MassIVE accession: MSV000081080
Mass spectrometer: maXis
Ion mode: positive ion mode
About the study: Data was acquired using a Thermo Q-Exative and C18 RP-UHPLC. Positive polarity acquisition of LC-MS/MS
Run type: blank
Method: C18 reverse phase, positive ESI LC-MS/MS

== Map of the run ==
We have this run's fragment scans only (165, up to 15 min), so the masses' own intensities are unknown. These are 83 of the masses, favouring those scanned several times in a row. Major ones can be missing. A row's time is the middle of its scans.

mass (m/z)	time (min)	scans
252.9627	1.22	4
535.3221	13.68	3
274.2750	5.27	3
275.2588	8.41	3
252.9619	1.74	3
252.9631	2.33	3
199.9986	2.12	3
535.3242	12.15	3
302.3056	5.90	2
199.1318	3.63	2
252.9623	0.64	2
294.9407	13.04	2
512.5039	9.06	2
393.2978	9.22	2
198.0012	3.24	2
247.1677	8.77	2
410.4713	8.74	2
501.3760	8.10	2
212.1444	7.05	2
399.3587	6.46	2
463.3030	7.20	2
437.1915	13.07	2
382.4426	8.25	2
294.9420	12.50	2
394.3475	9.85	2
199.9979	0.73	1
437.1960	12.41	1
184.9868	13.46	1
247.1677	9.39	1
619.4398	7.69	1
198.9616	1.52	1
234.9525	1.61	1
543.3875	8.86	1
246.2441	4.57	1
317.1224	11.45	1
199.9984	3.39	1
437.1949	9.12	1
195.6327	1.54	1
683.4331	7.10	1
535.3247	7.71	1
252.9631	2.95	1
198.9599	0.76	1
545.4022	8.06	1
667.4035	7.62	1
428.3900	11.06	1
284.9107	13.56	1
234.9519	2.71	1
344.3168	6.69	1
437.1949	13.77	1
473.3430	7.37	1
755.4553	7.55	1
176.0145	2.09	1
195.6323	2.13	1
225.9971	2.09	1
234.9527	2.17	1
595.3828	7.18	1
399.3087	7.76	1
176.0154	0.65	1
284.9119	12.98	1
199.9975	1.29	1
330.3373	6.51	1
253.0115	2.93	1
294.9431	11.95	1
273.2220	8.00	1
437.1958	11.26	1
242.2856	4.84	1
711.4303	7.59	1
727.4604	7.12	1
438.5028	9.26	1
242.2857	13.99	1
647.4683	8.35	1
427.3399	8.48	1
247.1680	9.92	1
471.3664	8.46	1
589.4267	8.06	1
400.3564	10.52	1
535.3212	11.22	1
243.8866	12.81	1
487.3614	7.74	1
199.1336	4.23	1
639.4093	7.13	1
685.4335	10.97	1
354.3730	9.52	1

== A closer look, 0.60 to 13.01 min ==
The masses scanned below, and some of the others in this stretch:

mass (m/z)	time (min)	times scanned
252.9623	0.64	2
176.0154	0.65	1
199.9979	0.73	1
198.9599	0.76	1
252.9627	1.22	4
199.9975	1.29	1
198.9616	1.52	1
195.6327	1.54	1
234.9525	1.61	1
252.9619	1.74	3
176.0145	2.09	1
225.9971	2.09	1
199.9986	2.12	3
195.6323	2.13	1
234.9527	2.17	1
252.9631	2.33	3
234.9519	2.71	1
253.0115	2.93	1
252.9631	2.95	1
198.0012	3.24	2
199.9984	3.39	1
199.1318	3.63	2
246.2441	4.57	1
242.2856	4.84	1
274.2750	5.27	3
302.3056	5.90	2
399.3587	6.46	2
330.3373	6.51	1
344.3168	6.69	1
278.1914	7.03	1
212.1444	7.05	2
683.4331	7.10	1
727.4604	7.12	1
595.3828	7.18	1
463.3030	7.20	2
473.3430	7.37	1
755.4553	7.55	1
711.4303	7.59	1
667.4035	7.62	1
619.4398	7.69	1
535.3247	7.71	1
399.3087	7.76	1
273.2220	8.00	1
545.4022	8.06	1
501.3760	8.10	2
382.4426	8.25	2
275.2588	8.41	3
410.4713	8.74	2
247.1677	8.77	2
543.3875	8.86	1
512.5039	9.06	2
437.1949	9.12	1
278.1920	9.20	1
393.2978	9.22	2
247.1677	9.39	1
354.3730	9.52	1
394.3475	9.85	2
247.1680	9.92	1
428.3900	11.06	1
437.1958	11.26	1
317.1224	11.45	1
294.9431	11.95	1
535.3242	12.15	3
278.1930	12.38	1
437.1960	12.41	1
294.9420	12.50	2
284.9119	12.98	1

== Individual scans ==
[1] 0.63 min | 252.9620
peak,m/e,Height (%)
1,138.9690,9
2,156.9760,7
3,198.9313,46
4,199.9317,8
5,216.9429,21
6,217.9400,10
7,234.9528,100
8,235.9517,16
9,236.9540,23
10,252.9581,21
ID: Reads as inorganic or metal-containing ion. (p = 0.80)

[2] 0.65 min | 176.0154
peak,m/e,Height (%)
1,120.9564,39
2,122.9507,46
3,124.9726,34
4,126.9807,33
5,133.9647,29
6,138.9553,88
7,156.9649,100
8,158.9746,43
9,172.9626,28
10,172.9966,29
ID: Reads as inorganic or metal-containing ion. (p = 0.65)

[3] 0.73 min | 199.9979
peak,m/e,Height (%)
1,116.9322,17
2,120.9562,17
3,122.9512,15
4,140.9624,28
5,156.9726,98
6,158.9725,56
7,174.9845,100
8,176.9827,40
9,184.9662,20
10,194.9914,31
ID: Reads as inorganic or metal-containing ion. (p = 0.65)

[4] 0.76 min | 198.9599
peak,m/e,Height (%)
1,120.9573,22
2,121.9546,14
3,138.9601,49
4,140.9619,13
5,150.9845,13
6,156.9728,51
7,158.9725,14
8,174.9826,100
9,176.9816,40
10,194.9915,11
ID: Reads as inorganic or metal-containing ion. (p = 0.65)

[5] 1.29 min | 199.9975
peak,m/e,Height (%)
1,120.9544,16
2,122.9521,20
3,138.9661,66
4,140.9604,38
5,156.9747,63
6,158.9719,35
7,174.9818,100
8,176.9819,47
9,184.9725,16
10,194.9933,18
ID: Reads as inorganic or metal-containing ion. (p = 0.65)

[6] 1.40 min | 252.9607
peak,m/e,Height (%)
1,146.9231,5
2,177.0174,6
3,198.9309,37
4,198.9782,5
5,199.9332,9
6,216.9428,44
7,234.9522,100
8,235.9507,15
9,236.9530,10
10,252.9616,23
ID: Reads as inorganic or metal-containing ion. (p = 0.80)

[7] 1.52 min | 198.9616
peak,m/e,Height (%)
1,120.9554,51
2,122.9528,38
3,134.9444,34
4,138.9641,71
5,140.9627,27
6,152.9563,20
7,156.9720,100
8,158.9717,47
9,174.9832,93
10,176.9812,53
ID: Reads as inorganic or metal-containing ion. (p = 0.65)

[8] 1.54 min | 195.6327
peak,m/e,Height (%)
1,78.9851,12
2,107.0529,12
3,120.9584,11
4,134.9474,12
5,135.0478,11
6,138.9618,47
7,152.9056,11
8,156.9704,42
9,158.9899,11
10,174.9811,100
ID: Reads as inorganic or metal-containing ion. (p = 0.65)

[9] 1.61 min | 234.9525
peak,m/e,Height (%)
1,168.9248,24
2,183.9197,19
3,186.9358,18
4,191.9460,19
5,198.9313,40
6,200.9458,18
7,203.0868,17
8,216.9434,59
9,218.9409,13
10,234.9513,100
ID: Reads as inorganic or metal-containing ion. (p = 0.65)

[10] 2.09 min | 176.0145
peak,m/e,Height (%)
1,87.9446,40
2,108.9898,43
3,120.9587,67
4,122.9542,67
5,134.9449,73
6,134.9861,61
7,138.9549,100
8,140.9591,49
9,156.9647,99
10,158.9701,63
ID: Reads as inorganic or metal-containing ion. (p = 0.65)

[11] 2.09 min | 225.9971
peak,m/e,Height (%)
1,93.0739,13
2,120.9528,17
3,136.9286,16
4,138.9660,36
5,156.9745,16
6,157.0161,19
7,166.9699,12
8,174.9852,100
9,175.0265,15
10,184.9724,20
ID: Reads as inorganic or metal-containing ion. (p = 0.65)

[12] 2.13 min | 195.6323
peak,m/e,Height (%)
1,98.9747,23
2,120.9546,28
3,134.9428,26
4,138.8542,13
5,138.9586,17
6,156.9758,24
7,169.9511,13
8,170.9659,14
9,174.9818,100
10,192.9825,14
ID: Reads as inorganic or metal-containing ion. (p = 0.65)

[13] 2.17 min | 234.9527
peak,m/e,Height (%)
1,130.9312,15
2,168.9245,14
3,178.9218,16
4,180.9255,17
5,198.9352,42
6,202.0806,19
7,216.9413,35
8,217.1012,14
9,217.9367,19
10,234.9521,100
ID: Reads as inorganic or metal-containing ion. (p = 0.65)

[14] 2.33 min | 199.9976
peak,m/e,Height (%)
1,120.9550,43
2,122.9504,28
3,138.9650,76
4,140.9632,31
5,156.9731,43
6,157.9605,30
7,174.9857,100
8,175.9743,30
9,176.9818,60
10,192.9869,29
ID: Reads as inorganic or metal-containing ion. (p = 0.65)

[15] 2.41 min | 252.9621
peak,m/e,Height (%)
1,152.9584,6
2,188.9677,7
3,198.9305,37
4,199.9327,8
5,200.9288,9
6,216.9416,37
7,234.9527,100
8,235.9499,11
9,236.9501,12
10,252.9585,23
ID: Reads as inorganic or metal-containing ion. (p = 0.80)

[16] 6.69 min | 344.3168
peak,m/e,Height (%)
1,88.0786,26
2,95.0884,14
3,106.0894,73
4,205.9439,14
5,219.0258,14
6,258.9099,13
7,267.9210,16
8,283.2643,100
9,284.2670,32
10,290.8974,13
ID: Tentative composition C20H42NO3+. Much of the strong signal is not assigned to this ion.

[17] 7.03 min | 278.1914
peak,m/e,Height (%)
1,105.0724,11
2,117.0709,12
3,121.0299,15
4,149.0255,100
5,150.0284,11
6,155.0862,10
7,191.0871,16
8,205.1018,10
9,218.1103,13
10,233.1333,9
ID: Composition C20H24N+; not identified further. This scan alone may not settle the call.

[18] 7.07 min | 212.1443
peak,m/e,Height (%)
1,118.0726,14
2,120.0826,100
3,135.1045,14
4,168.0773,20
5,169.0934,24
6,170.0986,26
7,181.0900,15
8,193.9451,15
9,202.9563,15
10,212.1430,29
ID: Assigned ions: 170.0986 C12H12N+, 120.0826 C8H10N+. Tentative composition C15H18N+. Much of the strong signal is not assigned to this ion.

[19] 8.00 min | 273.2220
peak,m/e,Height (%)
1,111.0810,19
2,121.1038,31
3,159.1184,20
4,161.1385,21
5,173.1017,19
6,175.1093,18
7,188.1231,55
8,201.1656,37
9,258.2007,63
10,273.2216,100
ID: Fragment formulas: 201.1656 C15H21+, 159.1184 C12H15+, 111.0810 C7H11O+. Composition C19H29O+; not identified further. Much of the strong signal is not assigned to this ion.

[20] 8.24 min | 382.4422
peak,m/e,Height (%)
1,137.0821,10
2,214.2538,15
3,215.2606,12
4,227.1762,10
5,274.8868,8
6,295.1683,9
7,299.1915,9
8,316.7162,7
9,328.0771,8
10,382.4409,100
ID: Tentative composition C26H56N+.

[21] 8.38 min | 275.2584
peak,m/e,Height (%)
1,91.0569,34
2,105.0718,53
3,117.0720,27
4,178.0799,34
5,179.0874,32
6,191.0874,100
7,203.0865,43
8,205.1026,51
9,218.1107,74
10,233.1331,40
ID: Unknown.

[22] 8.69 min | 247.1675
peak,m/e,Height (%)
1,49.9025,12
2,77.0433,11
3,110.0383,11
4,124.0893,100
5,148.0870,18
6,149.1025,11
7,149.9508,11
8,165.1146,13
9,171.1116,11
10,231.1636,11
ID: Tentative composition C12H19N6+. This scan alone may not settle the call. Much of the strong signal is not assigned to this ion.

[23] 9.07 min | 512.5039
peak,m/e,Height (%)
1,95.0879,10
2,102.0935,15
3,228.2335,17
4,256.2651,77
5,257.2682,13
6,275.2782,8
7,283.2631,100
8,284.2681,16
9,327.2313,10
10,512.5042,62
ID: Composition C32H66NO3+; not identified further. This scan alone may not settle the call.

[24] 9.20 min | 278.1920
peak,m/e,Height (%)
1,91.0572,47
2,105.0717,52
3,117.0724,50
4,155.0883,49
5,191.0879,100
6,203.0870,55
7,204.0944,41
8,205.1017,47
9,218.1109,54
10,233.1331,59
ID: Composition C20H24N+; not identified further. This scan alone may not settle the call.

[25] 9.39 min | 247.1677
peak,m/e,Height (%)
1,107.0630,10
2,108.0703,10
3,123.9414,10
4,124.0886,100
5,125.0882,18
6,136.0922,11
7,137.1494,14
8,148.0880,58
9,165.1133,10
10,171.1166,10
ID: Composition C12H19N6+; not identified further. This scan alone may not settle the call. (p = 0.95)

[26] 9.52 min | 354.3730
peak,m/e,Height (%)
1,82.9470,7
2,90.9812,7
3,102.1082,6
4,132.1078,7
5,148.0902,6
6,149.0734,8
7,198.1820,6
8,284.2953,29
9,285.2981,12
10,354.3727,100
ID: Not annotated.

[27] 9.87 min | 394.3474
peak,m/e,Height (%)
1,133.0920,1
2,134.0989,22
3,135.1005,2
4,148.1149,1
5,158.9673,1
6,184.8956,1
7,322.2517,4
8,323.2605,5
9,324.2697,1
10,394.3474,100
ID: Composition C28H44N+; not identified further. This scan alone may not settle the call.

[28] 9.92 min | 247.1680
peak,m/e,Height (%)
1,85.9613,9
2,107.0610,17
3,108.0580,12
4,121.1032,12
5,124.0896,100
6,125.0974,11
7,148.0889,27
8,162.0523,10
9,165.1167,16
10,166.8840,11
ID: Composition C12H19N6+; not identified further. This scan alone may not settle the call. Much of the strong signal is not assigned to this ion.

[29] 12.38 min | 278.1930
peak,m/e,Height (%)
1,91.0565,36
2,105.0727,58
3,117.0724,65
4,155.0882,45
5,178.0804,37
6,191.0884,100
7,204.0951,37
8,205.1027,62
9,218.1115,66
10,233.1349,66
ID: Composition C20H24N+; not identified further. This scan alone may not settle the call. Much of the strong signal is not assigned to this ion.

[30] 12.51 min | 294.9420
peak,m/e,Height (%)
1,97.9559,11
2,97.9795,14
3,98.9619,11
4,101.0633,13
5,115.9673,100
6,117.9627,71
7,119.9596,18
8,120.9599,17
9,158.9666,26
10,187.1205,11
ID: Reads as salt cluster ion. (p = 0.65)

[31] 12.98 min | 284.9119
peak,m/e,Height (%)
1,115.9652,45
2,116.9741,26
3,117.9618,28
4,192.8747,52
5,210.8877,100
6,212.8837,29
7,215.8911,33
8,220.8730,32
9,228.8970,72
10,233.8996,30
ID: Reads as inorganic or metal-containing ion. (p = 0.80)

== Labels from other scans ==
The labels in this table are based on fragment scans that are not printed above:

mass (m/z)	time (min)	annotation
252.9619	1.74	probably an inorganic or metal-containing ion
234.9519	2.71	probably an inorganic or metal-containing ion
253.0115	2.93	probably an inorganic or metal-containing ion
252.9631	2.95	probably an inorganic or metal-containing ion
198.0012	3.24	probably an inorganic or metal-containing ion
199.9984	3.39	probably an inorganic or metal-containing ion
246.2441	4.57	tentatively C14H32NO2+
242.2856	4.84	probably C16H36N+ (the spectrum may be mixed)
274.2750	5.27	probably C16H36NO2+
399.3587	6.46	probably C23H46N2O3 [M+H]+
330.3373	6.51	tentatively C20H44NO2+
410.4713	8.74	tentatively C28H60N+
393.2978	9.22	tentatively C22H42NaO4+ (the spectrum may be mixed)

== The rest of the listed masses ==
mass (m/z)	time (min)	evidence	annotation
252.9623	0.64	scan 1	probably an inorganic or metal-containing ion
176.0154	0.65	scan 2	probably an inorganic or metal-containing ion
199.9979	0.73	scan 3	probably an inorganic or metal-containing ion
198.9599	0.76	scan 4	probably an inorganic or metal-containing ion
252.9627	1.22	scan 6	probably an inorganic or metal-containing ion
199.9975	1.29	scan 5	probably an inorganic or metal-containing ion
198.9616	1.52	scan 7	probably an inorganic or metal-containing ion
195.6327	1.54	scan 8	probably an inorganic or metal-containing ion
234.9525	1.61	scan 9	probably an inorganic or metal-containing ion
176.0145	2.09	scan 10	probably an inorganic or metal-containing ion
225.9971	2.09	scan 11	probably an inorganic or metal-containing ion
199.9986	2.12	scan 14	probably an inorganic or metal-containing ion
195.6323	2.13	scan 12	probably an inorganic or metal-containing ion
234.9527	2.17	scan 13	probably an inorganic or metal-containing ion
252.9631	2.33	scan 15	probably an inorganic or metal-containing ion
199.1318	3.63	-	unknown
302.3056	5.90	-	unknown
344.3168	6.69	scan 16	tentatively C20H42NO3+ (the spectrum may be mixed)
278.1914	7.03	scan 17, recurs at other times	probably C20H24N+ (perhaps background, or a peak's tail)
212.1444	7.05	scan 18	tentatively C15H18N+ (the spectrum may be mixed)
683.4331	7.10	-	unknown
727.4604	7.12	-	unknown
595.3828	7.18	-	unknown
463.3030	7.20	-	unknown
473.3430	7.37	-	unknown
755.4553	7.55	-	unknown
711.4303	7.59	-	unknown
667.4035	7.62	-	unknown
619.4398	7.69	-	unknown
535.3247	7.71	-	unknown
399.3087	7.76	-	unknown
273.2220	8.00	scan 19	probably C19H29O+ (the spectrum may be mixed)
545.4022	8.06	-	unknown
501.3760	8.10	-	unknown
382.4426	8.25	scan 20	tentatively C26H56N+
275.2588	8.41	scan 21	unknown
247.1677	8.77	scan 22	tentatively C12H19N6+ (the spectrum may be mixed)
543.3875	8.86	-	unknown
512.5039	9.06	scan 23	probably C32H66NO3+
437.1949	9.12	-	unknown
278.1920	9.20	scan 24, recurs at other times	probably C20H24N+ (perhaps background, or a peak's tail)
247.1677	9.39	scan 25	probably C12H19N6+
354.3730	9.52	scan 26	unknown
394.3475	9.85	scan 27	probably C28H44N+
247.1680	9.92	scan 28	probably C12H19N6+ (the spectrum may be mixed)
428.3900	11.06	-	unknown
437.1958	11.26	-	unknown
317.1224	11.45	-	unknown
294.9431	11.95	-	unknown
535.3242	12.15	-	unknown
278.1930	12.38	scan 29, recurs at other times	probably C20H24N+ (the spectrum may be mixed) (perhaps background, or a peak's tail)
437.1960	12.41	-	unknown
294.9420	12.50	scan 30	probably a salt cluster ion
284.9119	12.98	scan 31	probably an inorganic or metal-containing ion